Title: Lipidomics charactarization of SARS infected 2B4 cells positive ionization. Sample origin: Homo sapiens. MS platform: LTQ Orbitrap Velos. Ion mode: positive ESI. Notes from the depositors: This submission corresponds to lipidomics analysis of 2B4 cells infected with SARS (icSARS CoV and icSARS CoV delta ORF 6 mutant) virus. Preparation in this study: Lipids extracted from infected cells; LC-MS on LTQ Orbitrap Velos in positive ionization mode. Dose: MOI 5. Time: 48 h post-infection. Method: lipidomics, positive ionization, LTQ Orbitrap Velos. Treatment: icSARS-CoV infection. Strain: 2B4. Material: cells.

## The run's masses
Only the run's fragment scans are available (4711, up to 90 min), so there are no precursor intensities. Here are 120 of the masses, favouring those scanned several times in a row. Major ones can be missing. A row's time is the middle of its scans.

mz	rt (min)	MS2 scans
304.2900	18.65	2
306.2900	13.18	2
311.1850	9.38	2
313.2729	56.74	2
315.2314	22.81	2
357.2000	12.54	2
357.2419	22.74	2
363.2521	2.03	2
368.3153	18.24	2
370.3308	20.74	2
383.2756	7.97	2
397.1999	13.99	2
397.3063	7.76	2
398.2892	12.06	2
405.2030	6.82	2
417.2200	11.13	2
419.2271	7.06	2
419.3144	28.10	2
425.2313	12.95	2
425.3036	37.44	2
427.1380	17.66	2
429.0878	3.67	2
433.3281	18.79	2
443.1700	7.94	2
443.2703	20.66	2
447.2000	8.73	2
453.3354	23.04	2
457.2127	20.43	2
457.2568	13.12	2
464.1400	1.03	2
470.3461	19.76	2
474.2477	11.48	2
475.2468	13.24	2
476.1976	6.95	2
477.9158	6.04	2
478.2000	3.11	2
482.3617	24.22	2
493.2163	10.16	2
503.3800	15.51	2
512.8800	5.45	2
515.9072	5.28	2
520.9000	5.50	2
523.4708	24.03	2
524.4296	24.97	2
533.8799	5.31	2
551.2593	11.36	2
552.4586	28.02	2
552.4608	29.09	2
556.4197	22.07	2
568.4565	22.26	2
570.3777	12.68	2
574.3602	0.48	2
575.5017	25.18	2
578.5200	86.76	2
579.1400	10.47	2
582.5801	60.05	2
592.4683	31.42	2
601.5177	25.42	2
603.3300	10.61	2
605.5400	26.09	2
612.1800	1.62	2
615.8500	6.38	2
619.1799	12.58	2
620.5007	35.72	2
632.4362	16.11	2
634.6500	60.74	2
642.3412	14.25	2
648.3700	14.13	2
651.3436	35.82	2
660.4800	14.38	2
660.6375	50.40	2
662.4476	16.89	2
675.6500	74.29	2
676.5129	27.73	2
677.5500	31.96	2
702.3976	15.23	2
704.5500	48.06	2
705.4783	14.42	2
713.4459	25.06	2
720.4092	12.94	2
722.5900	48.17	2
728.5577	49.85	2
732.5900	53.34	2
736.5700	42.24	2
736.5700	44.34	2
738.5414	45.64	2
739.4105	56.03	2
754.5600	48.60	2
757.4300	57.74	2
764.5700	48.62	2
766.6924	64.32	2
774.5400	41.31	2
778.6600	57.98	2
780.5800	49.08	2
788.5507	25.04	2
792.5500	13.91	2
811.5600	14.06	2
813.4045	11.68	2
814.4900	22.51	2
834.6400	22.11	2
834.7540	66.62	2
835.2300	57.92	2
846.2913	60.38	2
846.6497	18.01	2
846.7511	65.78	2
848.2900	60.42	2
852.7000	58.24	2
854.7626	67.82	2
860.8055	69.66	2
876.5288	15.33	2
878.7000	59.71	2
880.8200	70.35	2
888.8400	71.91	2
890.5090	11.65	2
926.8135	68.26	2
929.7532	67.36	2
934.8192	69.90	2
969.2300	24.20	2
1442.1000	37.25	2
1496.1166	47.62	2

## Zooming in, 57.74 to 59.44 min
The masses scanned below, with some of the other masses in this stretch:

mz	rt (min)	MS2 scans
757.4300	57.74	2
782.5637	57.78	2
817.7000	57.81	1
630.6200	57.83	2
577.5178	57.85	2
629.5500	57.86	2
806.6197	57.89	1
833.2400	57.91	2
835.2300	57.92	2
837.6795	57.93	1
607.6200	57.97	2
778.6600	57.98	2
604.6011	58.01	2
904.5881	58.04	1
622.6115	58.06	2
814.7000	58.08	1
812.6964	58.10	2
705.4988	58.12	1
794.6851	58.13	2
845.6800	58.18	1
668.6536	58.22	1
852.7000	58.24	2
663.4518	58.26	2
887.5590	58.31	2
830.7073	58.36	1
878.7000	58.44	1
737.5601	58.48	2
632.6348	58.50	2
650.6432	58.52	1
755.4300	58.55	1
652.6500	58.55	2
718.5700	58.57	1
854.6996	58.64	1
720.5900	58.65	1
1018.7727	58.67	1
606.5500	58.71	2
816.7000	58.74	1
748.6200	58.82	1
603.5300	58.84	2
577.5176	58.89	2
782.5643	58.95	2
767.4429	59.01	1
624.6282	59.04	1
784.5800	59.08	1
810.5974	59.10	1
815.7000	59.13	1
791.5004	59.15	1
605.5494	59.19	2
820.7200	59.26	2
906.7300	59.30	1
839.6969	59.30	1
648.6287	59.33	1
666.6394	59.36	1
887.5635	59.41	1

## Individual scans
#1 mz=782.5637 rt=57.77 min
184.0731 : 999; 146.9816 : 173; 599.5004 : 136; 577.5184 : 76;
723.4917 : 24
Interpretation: Tentative composition C42H82NNaO8P+. Class: Glycerophospholipids.
Peaks:
- 146.9816 C2H5NaO4P+

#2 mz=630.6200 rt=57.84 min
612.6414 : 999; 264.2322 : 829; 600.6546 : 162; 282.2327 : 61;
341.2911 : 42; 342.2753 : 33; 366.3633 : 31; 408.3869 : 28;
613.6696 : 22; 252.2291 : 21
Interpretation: Ion formula C42H80NO2+; adduct and structure open. This scan alone may not settle the call. Some main peaks are unassigned, so the spectrum may be mixed.

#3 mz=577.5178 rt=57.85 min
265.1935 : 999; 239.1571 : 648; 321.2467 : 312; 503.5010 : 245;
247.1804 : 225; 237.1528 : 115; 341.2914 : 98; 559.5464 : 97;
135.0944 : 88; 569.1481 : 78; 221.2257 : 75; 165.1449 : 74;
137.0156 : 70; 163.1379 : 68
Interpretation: Ion formula C37H69O4+; adduct and structure open. This scan alone may not settle the call.

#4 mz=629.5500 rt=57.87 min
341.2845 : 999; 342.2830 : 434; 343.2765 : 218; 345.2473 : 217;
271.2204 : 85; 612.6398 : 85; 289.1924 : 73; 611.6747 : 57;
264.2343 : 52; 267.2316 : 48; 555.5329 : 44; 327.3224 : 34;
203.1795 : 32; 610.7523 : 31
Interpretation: Tentative composition C41H73O4+.
Peaks:
- 341.2845 C24H37O+
- 267.2316 C17H31O2+

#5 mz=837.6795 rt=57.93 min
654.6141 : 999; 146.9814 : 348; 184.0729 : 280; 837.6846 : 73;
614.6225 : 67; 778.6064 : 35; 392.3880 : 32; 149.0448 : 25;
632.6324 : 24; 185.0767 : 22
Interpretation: Likely the lipid SM 42:1;O2 (C47H95N2O6P, [M+Na]+).
Peaks:
- 837.6846 C47H95N2NaO6P+ (precursor)
- 654.6141 C42H81NNaO2+
- 146.9814 C2H5NaO4P+

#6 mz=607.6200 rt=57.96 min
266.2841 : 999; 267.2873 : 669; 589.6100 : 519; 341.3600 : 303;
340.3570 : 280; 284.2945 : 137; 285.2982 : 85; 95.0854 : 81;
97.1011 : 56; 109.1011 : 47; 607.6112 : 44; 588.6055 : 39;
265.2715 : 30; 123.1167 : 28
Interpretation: Tentative composition C40H80NO2+. What was isolated is the M+1 isotope of that ion.

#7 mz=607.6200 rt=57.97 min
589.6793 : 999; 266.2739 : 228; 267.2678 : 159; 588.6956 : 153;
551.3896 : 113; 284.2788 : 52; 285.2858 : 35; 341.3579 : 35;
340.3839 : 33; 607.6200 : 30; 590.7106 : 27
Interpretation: Tentative composition C40H80NO2+. What was isolated is the M+1 isotope of that ion.

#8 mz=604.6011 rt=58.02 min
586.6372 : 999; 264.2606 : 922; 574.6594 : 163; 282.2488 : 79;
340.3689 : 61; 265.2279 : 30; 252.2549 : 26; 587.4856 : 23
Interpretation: Tentative composition C40H78NO2+. This scan alone may not settle the call. Some main peaks are unassigned, so the spectrum may be mixed.

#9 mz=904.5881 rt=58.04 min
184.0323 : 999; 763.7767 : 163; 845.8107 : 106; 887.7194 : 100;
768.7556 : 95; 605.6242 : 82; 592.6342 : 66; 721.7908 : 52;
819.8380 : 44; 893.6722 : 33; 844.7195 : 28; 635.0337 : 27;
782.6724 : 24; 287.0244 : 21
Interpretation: Tentative composition C47H87NO13P+. This scan alone may not settle the call.

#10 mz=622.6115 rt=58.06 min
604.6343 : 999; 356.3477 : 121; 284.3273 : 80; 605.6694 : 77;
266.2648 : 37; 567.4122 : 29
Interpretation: Ion formula C40H80NO3+; adduct and structure open. This scan alone may not settle the call.

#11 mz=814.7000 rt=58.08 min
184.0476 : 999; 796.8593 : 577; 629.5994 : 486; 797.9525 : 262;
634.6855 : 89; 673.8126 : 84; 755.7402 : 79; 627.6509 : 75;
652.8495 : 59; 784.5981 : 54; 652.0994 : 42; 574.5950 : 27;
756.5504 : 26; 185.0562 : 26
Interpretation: Tentative composition C48H94NO8+. What was isolated is the M+2 isotope of that ion.

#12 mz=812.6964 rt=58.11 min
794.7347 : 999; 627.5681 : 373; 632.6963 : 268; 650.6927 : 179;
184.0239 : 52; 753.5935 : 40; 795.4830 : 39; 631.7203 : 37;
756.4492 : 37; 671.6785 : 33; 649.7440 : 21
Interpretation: Ion formula C48H94NO8+; adduct and structure open. This scan alone may not settle the call. Some main peaks are unassigned, so the spectrum may be mixed.

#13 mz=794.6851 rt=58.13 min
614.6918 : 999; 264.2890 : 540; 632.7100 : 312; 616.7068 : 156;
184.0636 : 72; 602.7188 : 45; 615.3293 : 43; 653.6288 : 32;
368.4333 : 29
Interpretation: Ion formula C48H92NO7+; adduct and structure open. This scan alone may not settle the call.

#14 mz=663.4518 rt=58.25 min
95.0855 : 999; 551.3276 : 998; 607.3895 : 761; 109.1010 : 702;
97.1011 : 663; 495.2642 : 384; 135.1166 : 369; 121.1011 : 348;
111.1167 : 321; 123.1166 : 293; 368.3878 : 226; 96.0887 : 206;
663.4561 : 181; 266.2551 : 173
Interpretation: Tentative composition C42H64O4P+.
Structure candidates for C42H63O4P [M+H]+, most likely first:
- 0.23 Tris(2,4-di-tert-butylphenyl)phosphate, CC(C)(C)c1ccc(OP(=O)(Oc2ccc(C(C)(C)C)cc2C(C)(C)C)Oc2ccc(C(C)(C)C)cc2C(C)(C)C)c(C(C)(C)C)c1
- 0.77 none of these
Peaks:
- 663.4561 C42H64O4P+ (precursor)
- 607.3895 C38H56O4P+ loss of C4H8
- 551.3276 C34H48O4P+
- 495.2642 C30H40O4P+
- 135.1166 C10H15+
- 123.1166 C9H15+
- 121.1011 C9H13+
- 111.1167 C8H15+
- 109.1010 C8H13+
- 97.1011 C7H13+
- 95.0855 C7H11+

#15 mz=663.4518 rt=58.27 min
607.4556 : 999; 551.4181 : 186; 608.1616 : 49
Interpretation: Ion formula C42H64O4P+; adduct and structure open. This scan alone may not settle the call. Some main peaks are unassigned, so the spectrum may be mixed.

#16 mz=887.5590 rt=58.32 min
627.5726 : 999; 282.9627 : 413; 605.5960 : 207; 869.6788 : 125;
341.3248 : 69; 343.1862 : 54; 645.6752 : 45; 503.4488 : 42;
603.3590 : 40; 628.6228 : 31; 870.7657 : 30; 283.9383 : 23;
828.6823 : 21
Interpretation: Likely formula C45H85O13P ([M+Na]+, ion C45H85NaO13P+). Class: Glycerophospholipids. This scan alone may not settle the call.
Peaks:
- 627.5726 C42H75O3+

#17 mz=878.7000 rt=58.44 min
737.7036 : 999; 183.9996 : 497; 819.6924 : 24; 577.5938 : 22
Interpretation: Tentative composition C52H97NO7P+. This scan alone may not settle the call.
Peaks:
- 183.9996 C3H7NO6P+

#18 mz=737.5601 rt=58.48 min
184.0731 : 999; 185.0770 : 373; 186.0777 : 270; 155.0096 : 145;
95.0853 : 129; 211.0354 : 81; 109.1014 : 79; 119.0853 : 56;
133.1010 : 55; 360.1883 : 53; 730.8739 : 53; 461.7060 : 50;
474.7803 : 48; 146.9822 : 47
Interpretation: Likely the lipid SM 37:5;O2 (C42H77N2O6P, [M+H]+).
Peaks:
- 184.0731 C5H15NO4P+
- 155.0096 C3H8O5P+
- 133.1010 C10H13+
- 119.0853 C9H11+
- 109.1014 C8H13+
- 95.0853 C7H11+

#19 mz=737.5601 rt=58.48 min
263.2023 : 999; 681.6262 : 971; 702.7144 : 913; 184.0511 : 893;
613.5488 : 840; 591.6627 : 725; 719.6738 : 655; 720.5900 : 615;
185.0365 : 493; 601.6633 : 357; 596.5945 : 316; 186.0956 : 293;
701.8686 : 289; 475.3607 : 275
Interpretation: Tentative composition C42H78N2O6P+. This scan alone may not settle the call.

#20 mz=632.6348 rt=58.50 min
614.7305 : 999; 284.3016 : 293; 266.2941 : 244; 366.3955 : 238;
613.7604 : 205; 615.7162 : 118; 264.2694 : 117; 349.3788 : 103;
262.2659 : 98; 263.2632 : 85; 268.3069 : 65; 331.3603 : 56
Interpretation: Tentative composition C42H82NO2+. This scan alone may not settle the call.

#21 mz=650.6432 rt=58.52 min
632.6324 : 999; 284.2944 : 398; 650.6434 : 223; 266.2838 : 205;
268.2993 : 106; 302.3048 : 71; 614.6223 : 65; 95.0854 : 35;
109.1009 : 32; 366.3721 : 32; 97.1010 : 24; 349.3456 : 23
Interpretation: Tentatively the lipid Cer 42:1;O2 (C42H83NO3, [M+H]+).
Peaks:
- 650.6434 C42H84NO3+ (precursor)
- 632.6324 C42H82NO2+ loss of H2O
- 614.6223 C42H80NO+ loss of 2 H2O
- 302.3048 C18H40NO2+
- 284.2944 C18H38NO+
- 268.2993 C18H38N+
- 266.2838 C18H36N+

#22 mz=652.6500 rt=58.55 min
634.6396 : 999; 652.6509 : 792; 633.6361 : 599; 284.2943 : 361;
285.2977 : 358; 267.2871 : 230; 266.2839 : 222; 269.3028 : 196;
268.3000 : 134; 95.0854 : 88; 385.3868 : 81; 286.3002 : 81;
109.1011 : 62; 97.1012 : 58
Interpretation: Ion formula C42H84NO3+; adduct and structure open. What was isolated is the M+2 isotope of that ion.

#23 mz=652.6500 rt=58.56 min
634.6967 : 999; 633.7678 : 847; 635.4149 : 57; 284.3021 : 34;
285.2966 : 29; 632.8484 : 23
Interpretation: Ion formula C42H84NO3+; adduct and structure open. What was isolated is the M+2 isotope of that ion.

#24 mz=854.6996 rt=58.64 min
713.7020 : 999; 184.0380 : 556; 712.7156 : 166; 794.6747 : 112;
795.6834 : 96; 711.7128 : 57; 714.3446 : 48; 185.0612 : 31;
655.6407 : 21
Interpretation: Tentative composition C50H97NO7P+. This scan alone may not settle the call.

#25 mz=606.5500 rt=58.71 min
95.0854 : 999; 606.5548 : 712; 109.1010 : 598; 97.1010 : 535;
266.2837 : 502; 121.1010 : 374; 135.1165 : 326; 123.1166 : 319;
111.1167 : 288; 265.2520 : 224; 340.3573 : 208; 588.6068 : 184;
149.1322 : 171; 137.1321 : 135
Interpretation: By mass alone: 149.1322 C11H17+, 137.1321 C10H17+, 135.1165 C10H15+, 123.1166 C9H15+, 121.1010 C9H13+, 111.1167 C8H15+, 109.1010 C8H13+, 97.1010 C7H13+, 95.0854 C7H11+. Formula: undetermined. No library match.

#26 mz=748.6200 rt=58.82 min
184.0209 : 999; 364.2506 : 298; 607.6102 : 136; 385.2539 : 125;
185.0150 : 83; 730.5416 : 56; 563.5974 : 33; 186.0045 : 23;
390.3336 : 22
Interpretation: Tentative composition C42H87NO7P+. This scan alone may not settle the call. Some main peaks are unassigned, so the spectrum may be mixed.

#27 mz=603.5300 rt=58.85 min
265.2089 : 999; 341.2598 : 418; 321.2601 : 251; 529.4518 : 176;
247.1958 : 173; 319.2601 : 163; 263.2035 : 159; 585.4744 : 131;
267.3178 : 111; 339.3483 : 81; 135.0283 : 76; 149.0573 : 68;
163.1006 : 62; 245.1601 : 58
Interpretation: Ion formula C39H71O4+; adduct and structure open. This scan alone may not settle the call.

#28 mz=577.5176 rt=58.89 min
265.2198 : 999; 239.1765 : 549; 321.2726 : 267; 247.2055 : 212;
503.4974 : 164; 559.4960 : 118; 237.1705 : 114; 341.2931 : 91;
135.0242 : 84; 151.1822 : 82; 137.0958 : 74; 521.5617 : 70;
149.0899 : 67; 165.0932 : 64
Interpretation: Ion formula C37H69O4+; adduct and structure open. This scan alone may not settle the call. Some main peaks are unassigned, so the spectrum may be mixed.

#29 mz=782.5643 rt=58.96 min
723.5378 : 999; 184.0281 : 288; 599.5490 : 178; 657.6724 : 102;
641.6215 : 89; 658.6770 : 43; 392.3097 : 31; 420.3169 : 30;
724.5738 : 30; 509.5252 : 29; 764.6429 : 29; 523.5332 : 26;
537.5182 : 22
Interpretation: Ion formula C42H82NNaO8P+; adduct and structure open. This scan alone may not settle the call.

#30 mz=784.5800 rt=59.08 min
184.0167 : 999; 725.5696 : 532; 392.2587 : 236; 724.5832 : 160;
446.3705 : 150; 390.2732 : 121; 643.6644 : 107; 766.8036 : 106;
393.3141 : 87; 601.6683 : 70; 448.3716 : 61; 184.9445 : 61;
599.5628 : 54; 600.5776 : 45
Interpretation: Tentative composition C42H84NNaO8P+.

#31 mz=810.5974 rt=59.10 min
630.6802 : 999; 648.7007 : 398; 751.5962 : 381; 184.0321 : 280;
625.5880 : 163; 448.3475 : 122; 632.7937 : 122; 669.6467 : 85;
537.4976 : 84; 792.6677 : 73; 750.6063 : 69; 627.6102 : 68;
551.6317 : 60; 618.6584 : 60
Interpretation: Tentative composition C46H85NO8P+. Some main peaks are unassigned, so the spectrum may be mixed.

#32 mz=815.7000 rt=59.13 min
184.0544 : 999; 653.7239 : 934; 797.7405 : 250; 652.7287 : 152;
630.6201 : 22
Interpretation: Tentative composition C47H96N2O6P+. This scan alone may not settle the call. Some main peaks are unassigned, so the spectrum may be mixed.

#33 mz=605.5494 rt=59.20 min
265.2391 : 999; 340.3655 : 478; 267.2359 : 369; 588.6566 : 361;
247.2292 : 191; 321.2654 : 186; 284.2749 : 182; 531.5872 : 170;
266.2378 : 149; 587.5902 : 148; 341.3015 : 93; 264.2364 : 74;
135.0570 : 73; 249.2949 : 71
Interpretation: Ion formula C39H73O4+; adduct and structure open. This scan alone may not settle the call. Some main peaks are unassigned, so the spectrum may be mixed.

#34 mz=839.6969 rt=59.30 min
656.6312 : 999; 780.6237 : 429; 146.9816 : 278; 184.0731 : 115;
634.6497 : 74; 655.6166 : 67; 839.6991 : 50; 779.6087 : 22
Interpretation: Likely formula C47H97N2O6P ([M+Na]+, ion C47H97N2NaO6P+). Class: Sphingolipids.
Peaks:
- 839.6991 C47H97N2NaO6P+ (precursor)
- 780.6237 C44H88NNaO6P+ loss of C3H9N
- 634.6497 C42H84NO2+
- 146.9816 C2H5NaO4P+

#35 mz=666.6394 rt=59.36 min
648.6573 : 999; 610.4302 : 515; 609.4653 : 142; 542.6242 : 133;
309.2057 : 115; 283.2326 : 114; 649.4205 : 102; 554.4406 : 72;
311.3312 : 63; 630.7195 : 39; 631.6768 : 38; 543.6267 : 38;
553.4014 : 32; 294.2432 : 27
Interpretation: Tentative composition C42H84NO4+. Some main peaks are unassigned, so the spectrum may be mixed.

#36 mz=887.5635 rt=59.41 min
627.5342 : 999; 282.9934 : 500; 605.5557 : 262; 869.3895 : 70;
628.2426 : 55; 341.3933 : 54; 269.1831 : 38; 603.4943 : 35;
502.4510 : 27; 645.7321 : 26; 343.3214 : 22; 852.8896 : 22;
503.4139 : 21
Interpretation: Likely the lipid PI 38:4 (C47H83O13P, [M+H]+).
Peaks:
- 627.5342 C41H71O4+

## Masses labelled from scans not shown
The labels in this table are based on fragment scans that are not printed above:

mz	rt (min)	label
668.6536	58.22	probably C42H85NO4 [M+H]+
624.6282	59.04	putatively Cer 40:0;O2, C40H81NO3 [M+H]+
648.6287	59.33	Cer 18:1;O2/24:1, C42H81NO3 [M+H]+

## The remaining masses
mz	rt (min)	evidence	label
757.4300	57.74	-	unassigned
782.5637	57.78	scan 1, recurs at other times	tentatively C42H82NNaO8P+ (perhaps background, or a peak's tail)
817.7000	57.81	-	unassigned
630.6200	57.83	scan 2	probably C42H80NO2+ (the spectrum may be mixed)
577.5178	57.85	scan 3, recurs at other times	probably C37H69O4+ (perhaps background, or a peak's tail)
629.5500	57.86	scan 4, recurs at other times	tentatively C41H73O4+ (perhaps background, or a peak's tail)
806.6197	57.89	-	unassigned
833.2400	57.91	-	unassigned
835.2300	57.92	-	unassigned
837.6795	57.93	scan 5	likely SM 42:1;O2, C47H95N2O6P [M+Na]+
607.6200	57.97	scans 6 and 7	perhaps an isotope peak of C40H80NO2+
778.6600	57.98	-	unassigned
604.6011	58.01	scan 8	tentatively C40H78NO2+ (the spectrum may be mixed)
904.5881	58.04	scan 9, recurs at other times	tentatively C47H87NO13P+ (perhaps background, or a peak's tail)
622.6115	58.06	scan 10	probably C40H80NO3+
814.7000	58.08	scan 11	perhaps an isotope peak of C48H94NO8+
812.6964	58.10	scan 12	probably C48H94NO8+ (the spectrum may be mixed)
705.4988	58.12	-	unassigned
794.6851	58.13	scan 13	probably C48H92NO7+
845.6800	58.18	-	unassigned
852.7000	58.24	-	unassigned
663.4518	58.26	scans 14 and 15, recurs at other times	tentatively C42H64O4P+ (perhaps background, or a peak's tail)
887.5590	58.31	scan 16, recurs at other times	probably C45H85O13P [M+Na]+ (perhaps background, or a peak's tail)
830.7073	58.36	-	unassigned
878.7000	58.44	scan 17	tentatively C52H97NO7P+
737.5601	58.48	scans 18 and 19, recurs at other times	likely SM 37:5;O2, C42H77N2O6P [M+H]+ (perhaps background, or a peak's tail)
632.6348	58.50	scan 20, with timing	probably [M+H-H2O]+ of the molecule that gives 650.6432 (tentatively Cer 42:1;O2)
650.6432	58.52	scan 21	tentatively Cer 42:1;O2, C42H83NO3 [M+H]+
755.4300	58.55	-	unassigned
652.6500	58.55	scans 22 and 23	perhaps an isotope peak of C42H84NO3+
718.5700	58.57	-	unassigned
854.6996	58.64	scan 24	tentatively C50H97NO7P+
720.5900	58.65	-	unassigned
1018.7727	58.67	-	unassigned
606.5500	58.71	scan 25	unassigned
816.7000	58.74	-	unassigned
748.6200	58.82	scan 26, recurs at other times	tentatively C42H87NO7P+ (the spectrum may be mixed) (perhaps background, or a peak's tail)
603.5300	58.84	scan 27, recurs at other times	probably C39H71O4+ (perhaps background, or a peak's tail)
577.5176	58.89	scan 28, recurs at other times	probably C37H69O4+ (the spectrum may be mixed) (perhaps background, or a peak's tail)
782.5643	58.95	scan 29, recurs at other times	probably C42H82NNaO8P+ (perhaps background, or a peak's tail)
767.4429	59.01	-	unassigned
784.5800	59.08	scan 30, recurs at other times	tentatively C42H84NNaO8P+ (perhaps background, or a peak's tail)
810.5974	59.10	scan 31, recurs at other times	tentatively C46H85NO8P+ (the spectrum may be mixed) (perhaps background, or a peak's tail)
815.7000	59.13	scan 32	tentatively C47H96N2O6P+ (the spectrum may be mixed)
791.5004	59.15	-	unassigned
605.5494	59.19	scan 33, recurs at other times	probably C39H73O4+ (the spectrum may be mixed) (perhaps background, or a peak's tail)
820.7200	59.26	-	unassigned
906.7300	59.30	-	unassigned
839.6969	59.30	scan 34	probably C47H97N2O6P [M+Na]+
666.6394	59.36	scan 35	tentatively C42H84NO4+ (the spectrum may be mixed)
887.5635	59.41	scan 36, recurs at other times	likely PI 38:4, C47H83O13P [M+H]+ (perhaps background, or a peak's tail)

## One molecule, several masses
- At 58.52 min, 2 masses probably come from one molecule, tentatively Cer 42:1;O2 (C42H83NO3): 650.6432 [M+H]+ and 632.6348 [M+H-H2O]+.